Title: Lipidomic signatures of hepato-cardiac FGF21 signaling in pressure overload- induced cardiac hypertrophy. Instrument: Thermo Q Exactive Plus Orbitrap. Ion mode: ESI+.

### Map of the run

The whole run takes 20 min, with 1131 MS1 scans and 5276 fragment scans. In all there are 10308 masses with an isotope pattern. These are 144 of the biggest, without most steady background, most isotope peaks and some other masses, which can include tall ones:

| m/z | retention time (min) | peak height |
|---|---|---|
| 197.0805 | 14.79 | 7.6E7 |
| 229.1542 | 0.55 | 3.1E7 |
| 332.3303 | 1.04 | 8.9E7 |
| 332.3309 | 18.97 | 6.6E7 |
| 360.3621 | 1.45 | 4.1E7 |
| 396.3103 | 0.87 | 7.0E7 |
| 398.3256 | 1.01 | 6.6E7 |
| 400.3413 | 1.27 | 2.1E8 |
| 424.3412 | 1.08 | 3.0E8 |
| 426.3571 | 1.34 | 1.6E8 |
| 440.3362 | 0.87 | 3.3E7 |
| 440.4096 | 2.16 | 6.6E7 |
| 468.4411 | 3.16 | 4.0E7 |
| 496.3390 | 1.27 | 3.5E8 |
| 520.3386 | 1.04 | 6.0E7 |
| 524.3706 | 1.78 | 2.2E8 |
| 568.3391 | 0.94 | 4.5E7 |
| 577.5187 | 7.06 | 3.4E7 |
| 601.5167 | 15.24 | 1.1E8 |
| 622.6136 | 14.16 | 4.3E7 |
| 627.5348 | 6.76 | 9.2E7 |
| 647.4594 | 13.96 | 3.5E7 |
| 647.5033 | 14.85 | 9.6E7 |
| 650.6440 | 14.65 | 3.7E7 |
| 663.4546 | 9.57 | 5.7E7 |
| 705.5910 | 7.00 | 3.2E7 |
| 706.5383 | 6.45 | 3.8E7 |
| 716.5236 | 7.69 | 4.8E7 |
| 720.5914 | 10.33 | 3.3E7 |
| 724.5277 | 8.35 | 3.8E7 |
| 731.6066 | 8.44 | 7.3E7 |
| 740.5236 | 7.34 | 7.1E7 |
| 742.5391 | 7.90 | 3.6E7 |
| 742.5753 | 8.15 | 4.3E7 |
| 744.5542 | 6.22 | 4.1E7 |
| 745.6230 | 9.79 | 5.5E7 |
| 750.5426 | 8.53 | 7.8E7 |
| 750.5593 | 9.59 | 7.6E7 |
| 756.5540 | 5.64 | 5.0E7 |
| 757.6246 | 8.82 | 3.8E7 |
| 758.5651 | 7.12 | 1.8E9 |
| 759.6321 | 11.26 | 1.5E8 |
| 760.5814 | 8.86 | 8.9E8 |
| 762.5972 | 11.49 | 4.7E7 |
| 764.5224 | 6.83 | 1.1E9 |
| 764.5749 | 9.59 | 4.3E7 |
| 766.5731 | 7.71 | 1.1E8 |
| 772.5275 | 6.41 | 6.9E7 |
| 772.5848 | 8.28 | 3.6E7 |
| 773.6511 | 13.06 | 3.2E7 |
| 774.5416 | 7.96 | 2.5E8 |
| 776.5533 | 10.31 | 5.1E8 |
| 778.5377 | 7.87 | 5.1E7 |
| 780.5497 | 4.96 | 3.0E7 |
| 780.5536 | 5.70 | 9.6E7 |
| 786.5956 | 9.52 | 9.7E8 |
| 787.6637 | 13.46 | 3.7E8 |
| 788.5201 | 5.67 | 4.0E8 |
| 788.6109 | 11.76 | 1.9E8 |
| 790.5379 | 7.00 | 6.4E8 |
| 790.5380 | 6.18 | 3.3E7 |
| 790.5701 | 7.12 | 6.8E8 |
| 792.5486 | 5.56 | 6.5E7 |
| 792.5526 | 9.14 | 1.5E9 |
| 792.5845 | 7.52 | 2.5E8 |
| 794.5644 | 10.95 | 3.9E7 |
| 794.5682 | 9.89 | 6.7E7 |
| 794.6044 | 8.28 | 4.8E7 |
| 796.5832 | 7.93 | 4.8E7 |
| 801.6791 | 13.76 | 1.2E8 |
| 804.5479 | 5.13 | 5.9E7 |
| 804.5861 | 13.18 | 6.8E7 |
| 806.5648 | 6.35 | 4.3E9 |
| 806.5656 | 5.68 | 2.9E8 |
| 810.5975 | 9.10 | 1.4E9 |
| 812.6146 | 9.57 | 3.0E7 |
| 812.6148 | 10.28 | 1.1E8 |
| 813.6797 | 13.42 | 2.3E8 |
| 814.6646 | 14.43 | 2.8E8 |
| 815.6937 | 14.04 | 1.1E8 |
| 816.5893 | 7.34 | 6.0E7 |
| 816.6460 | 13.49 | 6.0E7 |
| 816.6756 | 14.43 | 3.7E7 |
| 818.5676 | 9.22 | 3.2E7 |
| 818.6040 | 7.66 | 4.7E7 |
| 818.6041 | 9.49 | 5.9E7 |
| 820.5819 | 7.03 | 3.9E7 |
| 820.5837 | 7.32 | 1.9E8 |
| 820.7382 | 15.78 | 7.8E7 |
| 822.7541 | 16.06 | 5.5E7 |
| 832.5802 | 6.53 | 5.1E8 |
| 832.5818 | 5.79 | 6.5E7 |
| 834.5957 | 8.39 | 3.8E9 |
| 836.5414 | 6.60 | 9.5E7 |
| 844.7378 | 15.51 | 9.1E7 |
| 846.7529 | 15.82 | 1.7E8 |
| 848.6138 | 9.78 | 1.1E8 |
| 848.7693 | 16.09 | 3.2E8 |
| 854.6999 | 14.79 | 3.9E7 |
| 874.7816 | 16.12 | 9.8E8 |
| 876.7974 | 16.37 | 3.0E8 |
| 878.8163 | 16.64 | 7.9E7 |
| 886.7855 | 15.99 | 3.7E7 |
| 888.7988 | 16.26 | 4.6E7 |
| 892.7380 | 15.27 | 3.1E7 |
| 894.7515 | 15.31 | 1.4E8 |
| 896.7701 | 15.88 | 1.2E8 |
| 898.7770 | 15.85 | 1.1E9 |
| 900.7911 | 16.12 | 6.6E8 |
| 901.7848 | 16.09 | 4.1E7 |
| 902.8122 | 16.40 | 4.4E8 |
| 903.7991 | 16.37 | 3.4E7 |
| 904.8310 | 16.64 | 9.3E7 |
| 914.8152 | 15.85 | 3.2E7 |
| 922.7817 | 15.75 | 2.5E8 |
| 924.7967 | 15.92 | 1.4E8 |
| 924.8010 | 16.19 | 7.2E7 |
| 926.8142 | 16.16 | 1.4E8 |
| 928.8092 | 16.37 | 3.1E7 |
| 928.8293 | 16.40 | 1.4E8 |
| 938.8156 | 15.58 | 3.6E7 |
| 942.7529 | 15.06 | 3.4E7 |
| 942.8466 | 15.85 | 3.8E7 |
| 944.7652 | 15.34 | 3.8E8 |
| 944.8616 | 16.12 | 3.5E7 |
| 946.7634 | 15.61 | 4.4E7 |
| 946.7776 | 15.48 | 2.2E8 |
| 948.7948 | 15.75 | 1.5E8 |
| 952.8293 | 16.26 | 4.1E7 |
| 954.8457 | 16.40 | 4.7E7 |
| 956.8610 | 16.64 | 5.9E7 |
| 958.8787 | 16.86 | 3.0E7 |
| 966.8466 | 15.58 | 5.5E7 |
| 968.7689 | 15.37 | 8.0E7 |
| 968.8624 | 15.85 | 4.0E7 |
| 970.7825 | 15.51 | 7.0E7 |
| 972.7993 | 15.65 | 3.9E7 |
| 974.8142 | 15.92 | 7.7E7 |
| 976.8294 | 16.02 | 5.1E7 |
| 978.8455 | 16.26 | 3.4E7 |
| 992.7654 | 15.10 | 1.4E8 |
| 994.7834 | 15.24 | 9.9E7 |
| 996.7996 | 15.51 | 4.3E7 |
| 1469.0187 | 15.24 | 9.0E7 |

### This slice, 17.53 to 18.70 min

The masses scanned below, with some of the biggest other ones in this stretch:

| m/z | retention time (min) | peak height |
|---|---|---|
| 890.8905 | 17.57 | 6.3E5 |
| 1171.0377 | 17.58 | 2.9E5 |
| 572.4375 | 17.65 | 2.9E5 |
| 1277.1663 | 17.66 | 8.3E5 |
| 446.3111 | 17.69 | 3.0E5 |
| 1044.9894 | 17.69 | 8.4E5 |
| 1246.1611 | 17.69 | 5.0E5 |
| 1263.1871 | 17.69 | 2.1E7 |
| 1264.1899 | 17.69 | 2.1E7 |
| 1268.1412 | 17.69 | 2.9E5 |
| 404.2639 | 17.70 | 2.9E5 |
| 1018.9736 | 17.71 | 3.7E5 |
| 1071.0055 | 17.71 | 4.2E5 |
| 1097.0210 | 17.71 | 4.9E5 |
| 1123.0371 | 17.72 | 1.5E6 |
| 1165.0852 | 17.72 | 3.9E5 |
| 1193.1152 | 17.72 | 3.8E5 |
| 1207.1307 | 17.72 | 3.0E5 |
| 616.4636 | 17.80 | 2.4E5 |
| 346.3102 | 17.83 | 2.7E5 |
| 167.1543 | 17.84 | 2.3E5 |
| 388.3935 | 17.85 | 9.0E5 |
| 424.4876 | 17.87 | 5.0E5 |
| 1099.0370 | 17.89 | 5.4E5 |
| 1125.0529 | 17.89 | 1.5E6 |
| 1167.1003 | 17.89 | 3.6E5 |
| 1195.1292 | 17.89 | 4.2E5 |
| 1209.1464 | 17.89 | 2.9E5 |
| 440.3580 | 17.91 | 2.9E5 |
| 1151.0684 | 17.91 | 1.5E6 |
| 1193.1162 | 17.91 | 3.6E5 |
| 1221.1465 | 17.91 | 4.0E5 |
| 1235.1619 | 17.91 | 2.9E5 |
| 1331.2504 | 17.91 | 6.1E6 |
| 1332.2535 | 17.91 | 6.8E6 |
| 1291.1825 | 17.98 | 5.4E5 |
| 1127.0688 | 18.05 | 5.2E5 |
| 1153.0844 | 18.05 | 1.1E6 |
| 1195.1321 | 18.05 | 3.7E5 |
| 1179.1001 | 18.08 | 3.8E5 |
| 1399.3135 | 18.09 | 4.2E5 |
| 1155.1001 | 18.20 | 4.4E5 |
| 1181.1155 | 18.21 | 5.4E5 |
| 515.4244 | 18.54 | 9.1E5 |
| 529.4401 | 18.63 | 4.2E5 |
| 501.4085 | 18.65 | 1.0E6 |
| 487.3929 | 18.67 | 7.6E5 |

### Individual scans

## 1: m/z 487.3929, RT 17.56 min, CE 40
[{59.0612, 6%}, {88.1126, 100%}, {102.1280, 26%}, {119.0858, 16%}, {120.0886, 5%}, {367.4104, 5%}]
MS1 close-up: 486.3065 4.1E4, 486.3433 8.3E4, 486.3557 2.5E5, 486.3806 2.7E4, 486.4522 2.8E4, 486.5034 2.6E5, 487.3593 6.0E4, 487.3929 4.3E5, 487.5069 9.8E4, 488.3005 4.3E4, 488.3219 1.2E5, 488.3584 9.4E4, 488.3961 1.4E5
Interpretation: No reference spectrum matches. No confident formula. By mass alone: 119.0858 C9H11+, 102.1280 C6H16N+, 88.1126 C5H14N+, 59.0612 C2H7N2+.

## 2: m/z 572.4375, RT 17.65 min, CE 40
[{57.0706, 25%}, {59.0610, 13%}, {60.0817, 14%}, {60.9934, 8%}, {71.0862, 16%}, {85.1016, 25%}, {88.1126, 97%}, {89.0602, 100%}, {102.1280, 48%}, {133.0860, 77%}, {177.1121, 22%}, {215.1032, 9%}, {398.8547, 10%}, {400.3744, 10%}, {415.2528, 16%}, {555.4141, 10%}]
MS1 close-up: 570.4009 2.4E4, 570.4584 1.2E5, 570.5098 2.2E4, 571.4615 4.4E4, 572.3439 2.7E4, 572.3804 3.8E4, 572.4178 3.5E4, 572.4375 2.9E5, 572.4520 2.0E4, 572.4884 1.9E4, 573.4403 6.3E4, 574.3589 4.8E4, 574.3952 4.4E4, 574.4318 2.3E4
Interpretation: Ion formula C28H62NO10+; adduct and structure open. A better scan would help confirm this.
Peak formulas, by exact mass:
- 57.0706: C4H9+
- 71.0862: C5H11+
- 85.1016: C6H13+
- 89.0602: C4H9O2+
- 133.0860: C6H13O3+
- 177.1121: C8H17O4+
- 415.2528: C18H39O10+
- 555.4141: C28H59O10+

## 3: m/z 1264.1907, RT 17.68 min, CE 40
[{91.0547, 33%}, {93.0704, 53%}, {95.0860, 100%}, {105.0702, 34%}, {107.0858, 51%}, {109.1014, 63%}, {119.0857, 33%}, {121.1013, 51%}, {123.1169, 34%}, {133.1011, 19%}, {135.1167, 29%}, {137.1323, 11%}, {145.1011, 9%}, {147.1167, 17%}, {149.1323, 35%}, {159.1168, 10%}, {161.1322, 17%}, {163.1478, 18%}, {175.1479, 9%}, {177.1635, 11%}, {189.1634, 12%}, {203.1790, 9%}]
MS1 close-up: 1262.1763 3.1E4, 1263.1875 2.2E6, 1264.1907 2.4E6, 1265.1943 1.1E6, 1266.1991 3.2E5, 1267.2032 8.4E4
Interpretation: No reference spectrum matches. No confident formula. By mass alone: 163.1478 C12H19+, 161.1322 C12H17+, 159.1168 C12H15+, 149.1323 C11H17+, 147.1167 C11H15+, 145.1011 C11H13+, 137.1323 C10H17+, 135.1167 C10H15+, 133.1011 C10H13+, 123.1169 C9H15+, 121.1013 C9H13+, 119.0857 C9H11+, 109.1014 C8H13+, 107.0858 C8H11+, 105.0702 C8H9+, 95.0860 C7H11+, 93.0704 C7H9+, 91.0547 C7H7+.

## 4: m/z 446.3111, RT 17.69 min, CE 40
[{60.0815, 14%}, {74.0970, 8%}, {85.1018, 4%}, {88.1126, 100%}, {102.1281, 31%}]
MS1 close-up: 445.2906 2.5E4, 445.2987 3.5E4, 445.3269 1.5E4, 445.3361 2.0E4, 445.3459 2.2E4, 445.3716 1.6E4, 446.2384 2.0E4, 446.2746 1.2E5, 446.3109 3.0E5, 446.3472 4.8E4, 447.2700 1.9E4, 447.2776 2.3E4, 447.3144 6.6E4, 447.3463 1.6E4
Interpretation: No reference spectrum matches. Tentative formulas, best first: C23H44NO7+ 0.81. Assuming C23H44NO7+: assigned ions: 102.1281 C6H16N+, 88.1126 C5H14N+, 85.1018 C6H13+, 74.0970 C4H12N+, 60.0815 C3H10N+.

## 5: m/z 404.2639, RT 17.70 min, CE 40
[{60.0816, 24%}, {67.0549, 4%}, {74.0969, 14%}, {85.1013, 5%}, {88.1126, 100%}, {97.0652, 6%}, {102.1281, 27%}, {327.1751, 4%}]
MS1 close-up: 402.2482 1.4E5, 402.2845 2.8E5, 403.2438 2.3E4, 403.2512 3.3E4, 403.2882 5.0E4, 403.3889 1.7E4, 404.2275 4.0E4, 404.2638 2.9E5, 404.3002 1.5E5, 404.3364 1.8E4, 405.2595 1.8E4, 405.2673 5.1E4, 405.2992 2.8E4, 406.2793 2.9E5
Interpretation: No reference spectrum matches. Tentative formulas, best first: C20H38NO7+ 0.89. Assuming C20H38NO7+: fragments: 97.0652 C6H9O+, 85.1013 C6H13+, 67.0549 C5H7+.

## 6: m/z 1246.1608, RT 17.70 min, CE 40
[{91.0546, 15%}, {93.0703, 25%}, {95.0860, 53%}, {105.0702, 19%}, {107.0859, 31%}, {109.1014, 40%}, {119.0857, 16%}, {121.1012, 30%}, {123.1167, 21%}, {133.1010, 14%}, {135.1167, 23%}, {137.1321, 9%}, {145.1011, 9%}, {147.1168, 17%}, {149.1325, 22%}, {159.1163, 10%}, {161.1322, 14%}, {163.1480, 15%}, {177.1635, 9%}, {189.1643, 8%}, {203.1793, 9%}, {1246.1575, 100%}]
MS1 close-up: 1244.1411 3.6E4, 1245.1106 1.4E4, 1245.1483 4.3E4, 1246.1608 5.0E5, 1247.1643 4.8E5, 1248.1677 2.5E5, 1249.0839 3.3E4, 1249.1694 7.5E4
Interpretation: C90H149O+; most likely C90H148O as [M+H]+. No structure assigned.
Peak formulas, by exact mass:
- 91.0546: C7H7+
- 93.0703: C7H9+
- 95.0860: C7H11+
- 105.0702: C8H9+
- 107.0859: C8H11+
- 109.1014: C8H13+
- 119.0857: C9H11+
- 121.1012: C9H13+
- 123.1167: C9H15+
- 133.1010: C10H13+
- 135.1167: C10H15+
- 137.1321: C10H17+
- 145.1011: C11H13+
- 147.1168: C11H15+
- 149.1325: C11H17+
- 161.1322: C12H17+
- 163.1480: C12H19+
- 177.1635: C13H21+
- 189.1643: C14H21+
- 203.1793: C15H23+
- 1246.1575: precursor
Chance of each structure for C90H148O [M+H]+:
- 0.47 Dolichol-18, CC(C)=CCCC(C)=CCCC(C)=CCCC(C)=CCCC(C)=CCCC(C)=CCCC(C)=CCCC(C)=CCCC(C)=CCCC(C)=CCCC(C)=CCCC(C)=CCCC(C)=CCCC(C)=CCCC(C)=CCCC(C)=CCCC(C)=CCCC(C)CCO
- 0.53 something else

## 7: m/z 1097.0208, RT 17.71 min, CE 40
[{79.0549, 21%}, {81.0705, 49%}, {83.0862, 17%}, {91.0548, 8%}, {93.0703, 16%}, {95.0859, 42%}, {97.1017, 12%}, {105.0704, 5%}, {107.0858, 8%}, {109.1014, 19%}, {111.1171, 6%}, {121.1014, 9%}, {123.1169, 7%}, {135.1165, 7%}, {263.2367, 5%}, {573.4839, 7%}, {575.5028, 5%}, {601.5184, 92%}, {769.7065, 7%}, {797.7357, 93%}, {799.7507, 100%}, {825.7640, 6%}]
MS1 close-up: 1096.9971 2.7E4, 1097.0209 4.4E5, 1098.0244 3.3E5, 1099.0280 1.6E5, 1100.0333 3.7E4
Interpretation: Ion formula C71H134NO6+; adduct and structure open.

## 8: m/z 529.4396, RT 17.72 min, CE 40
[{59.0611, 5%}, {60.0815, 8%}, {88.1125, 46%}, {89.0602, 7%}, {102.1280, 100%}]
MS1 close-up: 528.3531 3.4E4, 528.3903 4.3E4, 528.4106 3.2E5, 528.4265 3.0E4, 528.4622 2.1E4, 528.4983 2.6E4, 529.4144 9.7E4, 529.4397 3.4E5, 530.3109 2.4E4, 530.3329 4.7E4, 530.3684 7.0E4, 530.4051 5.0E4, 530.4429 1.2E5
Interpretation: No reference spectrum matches. Tentative formulas, best first: C30H61N2O3S+ 0.44. By mass alone: 102.1280 C6H16N+, 89.0602 C4H9O2+, 88.1125 C5H14N+, 60.0815 C3H10N+.

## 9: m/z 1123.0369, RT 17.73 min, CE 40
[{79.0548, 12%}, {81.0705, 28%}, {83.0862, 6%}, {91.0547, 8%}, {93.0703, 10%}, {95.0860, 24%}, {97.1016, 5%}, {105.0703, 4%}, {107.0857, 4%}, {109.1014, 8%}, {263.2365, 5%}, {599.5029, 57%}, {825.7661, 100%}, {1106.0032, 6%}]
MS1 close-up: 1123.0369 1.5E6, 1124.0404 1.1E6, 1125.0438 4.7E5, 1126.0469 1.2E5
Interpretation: Ion formula C73H136NO6+; adduct and structure open.

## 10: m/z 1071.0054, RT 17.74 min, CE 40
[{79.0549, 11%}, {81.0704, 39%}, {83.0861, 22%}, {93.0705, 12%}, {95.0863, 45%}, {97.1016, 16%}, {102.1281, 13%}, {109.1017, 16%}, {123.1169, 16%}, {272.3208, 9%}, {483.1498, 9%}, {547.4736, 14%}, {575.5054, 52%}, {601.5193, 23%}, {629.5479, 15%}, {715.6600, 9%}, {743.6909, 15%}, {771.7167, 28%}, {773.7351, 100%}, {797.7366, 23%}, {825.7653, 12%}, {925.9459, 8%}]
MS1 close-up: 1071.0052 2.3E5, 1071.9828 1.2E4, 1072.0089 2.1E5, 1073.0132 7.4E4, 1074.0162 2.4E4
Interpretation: Ion formula C69H132NO6+; adduct and structure open. A better scan would help confirm this.
Peak formulas, by exact mass:
- 79.0549: C6H7+
- 81.0704: C6H9+
- 83.0861: C6H11+
- 93.0705: C7H9+
- 95.0863: C7H11+
- 97.1016: C7H13+
- 109.1017: C8H13+
- 123.1169: C9H15+
- 601.5193: C39H69O4+
- 715.6600: C47H87O4+
- 743.6909: C49H91O4+
- 771.7167: C50H93NO4+•
- 797.7366: C53H97O4+
- 925.9459: C67H121+

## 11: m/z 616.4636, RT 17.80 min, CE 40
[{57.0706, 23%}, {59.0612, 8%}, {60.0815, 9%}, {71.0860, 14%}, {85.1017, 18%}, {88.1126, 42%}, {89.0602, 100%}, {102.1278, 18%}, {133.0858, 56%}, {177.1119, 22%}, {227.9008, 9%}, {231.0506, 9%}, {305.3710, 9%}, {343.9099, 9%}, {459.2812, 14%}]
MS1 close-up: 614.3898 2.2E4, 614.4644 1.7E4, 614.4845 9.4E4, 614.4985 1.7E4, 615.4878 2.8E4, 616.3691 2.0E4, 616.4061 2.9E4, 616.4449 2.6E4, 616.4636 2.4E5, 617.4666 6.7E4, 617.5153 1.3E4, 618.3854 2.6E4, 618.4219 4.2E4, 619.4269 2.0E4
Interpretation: Best ion formula, uncertain: C30H66NO11+.
Peak formulas, by exact mass:
- 57.0706: C4H9+
- 71.0860: C5H11+
- 85.1017: C6H13+
- 89.0602: C4H9O2+
- 133.0858: C6H13O3+
- 177.1119: C8H17O4+
- 231.0506: C9H11O7+
- 459.2812: C20H43O11+

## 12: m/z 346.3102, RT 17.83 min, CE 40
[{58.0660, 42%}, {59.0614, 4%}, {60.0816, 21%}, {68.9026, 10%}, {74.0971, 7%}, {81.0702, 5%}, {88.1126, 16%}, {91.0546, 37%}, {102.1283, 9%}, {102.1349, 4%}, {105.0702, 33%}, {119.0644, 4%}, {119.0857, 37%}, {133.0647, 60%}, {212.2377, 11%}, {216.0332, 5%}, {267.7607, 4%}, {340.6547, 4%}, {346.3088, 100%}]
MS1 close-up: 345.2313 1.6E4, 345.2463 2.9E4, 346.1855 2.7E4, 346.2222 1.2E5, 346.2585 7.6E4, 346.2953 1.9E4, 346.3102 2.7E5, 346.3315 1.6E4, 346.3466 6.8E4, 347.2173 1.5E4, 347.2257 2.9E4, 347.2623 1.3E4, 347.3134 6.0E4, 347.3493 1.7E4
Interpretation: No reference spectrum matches. Tentative formulas, best first: C23H40NO+ 0.94. If right, neutral C23H39NO, [M+H]+. Assuming C23H40NO+: peaks explained: 212.2377 C14H30N+, 133.0647 C9H9O+, 119.0857 C9H11+, 105.0702 C8H9+, 102.1283 C6H16N+, 91.0546 C7H7+, 88.1126 C5H14N+, 81.0702 C6H9+, 74.0971 C4H12N+, 60.0816 C3H10N+, 58.0660 C3H8N+. The spectrum may be mixed.

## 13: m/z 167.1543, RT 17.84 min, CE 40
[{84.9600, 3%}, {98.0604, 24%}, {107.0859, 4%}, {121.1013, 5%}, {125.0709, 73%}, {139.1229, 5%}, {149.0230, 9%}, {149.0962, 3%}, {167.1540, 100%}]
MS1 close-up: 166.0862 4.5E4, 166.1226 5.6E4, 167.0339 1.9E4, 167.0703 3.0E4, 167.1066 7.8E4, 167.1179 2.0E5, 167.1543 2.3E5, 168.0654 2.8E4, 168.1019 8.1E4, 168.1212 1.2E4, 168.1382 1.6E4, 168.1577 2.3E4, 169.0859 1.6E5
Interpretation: Best ion formula, uncertain: C10H19N2+. This ion alone may not settle the call. The spectrum may be mixed.

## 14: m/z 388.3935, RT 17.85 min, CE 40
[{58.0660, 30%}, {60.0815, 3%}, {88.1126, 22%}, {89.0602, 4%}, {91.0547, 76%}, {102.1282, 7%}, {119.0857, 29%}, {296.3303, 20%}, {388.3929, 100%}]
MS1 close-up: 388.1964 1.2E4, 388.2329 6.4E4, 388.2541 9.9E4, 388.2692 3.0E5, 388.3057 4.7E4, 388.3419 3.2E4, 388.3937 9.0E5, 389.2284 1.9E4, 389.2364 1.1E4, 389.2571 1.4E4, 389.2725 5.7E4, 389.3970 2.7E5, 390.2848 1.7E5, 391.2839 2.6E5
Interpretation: Likely N-Benzyldimethylstearyl ammonium, CCCCCCCCCCCCCCCCCC[N+](C)(C)Cc1ccccc1 or a close isomer (C27H50N, [M]+).
Peak formulas, by exact mass:
- 58.0660: C3H8N+
- 60.0815: C3H10N+
- 88.1126: C5H14N+
- 91.0547: C7H7+
- 102.1282: C6H16N+
- 119.0857: C9H11+
- 388.3929: precursor

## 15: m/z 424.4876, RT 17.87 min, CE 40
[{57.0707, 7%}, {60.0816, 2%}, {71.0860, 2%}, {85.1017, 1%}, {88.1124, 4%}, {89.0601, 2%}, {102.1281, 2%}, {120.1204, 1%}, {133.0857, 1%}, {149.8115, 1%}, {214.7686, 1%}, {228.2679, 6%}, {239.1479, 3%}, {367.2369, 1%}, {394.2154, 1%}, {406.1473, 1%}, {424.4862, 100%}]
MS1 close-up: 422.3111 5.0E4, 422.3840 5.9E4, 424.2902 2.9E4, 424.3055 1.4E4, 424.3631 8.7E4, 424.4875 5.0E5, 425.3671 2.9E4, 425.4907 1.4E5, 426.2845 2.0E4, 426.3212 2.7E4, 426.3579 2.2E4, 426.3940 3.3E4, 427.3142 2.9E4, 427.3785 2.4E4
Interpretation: Best ion formula, uncertain: C29H62N+. A better scan would help confirm this.
Peak formulas, by exact mass:
- 57.0707: C4H9+
- 60.0816: C3H10N+
- 71.0860: C5H11+
- 85.1017: C6H13+
- 88.1124: C5H14N+
- 102.1281: C6H16N+
- 424.4862: precursor

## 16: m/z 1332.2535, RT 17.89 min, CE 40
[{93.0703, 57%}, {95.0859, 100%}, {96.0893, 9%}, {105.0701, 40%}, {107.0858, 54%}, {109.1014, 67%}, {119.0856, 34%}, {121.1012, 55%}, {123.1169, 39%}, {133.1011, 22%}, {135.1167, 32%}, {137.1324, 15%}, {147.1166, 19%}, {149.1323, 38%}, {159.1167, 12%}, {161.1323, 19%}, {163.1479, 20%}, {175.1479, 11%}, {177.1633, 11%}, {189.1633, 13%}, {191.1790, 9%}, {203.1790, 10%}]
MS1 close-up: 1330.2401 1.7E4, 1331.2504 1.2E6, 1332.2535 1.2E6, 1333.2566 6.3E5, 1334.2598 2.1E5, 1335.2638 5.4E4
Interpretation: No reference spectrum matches. No confident formula. By mass alone: 163.1479 C12H19+, 161.1323 C12H17+, 159.1167 C12H15+, 149.1323 C11H17+, 147.1166 C11H15+, 137.1324 C10H17+, 135.1167 C10H15+, 133.1011 C10H13+, 123.1169 C9H15+, 121.1012 C9H13+, 119.0856 C9H11+, 109.1014 C8H13+, 107.0858 C8H11+, 105.0701 C8H9+, 95.0859 C7H11+, 93.0703 C7H9+.

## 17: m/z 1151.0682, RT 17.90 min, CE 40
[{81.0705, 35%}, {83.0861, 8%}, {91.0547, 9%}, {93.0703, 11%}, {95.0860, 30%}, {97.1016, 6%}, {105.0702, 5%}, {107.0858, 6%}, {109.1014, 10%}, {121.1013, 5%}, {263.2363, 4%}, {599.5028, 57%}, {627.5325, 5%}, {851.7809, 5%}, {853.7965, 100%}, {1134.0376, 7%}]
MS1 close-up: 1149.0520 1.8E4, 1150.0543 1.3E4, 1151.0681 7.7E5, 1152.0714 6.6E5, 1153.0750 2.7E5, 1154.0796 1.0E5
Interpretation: Best ion formula, uncertain: C75H140NO6+.

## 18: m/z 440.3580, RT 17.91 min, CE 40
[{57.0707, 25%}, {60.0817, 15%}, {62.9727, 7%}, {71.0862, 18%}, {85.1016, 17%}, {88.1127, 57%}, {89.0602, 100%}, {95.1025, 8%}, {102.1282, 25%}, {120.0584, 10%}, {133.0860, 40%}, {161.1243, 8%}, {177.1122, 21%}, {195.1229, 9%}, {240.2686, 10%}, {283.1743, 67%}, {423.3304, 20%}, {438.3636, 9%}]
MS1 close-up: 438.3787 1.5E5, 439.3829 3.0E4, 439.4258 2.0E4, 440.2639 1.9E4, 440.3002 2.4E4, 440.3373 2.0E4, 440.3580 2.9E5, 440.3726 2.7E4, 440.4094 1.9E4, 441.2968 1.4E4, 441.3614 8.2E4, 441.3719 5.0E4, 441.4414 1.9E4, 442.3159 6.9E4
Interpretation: Best ion formula, uncertain: C22H50NO7+. Likely class: Organooxygen compounds.
Peak formulas, by exact mass:
- 57.0707: C4H9+
- 71.0862: C5H11+
- 85.1016: C6H13+
- 89.0602: C4H9O2+
- 133.0860: C6H13O3+
- 177.1122: C8H17O4+
- 195.1229: C8H19O5+
- 240.2686: C16H34N+

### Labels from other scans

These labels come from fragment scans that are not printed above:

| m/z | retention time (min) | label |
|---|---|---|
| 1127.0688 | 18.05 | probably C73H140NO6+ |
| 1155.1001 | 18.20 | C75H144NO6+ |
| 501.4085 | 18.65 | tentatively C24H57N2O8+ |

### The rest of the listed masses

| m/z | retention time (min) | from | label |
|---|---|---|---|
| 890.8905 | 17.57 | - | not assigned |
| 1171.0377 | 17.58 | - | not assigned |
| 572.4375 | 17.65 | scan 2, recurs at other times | probably C28H62NO10+ (perhaps background, or a peak's tail) |
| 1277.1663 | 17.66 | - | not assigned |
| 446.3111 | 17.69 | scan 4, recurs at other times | not assigned (perhaps background, or a peak's tail) |
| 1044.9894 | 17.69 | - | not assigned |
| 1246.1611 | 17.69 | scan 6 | probably C90H148O [M+H]+ |
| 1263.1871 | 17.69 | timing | probably [M+NH4]+ of the molecule that gives 1246.1611 (C90H148O) |
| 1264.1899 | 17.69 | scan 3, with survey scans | probably an isotope peak of 1263.1871 |
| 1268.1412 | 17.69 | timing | probably [M+Na]+ of the molecule that gives 1246.1611 (C90H148O) |
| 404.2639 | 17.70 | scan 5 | not assigned |
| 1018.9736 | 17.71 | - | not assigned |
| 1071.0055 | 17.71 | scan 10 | probably C69H132NO6+ |
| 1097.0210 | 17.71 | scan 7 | probably C71H134NO6+ |
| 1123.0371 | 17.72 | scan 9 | probably C73H136NO6+ |
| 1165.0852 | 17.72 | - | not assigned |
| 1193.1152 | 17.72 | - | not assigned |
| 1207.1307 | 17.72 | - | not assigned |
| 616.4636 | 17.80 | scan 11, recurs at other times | tentatively C30H66NO11+ (perhaps background, or a peak's tail) |
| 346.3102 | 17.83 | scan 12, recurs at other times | not assigned (perhaps background, or a peak's tail) |
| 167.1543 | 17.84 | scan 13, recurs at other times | tentatively C10H19N2+ (the spectrum may be mixed) (perhaps background, or a peak's tail) |
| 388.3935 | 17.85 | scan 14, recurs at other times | likely N-Benzyldimethylstearyl ammonium or an isomer, C27H50N [M]+, usually a lab contaminant (perhaps background, or a peak's tail) |
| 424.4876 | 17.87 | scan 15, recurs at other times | tentatively C29H62N+ (perhaps background, or a peak's tail) |
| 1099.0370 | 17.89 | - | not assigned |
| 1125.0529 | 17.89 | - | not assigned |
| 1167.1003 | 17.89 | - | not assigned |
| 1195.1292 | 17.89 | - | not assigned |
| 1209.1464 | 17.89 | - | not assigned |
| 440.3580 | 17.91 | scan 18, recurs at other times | tentatively C22H50NO7+ (perhaps background, or a peak's tail) |
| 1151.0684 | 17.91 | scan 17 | tentatively C75H140NO6+ |
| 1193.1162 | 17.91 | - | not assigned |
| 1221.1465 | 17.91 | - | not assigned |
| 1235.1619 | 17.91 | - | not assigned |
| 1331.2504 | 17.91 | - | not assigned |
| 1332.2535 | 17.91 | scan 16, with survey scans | probably an isotope peak of 1331.2504 |
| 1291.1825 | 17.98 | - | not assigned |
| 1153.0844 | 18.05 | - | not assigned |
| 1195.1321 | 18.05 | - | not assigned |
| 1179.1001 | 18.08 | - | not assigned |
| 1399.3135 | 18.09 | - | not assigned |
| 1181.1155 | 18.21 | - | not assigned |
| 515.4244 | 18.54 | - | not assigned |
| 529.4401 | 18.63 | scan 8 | not assigned |
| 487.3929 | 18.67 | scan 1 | not assigned |

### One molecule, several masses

- At 17.69 min, 3 masses probably come from one molecule, C90H148O: 1246.1611 [M+H]+, 1268.1412 [M+Na]+ and 1263.1871 [M+NH4]+.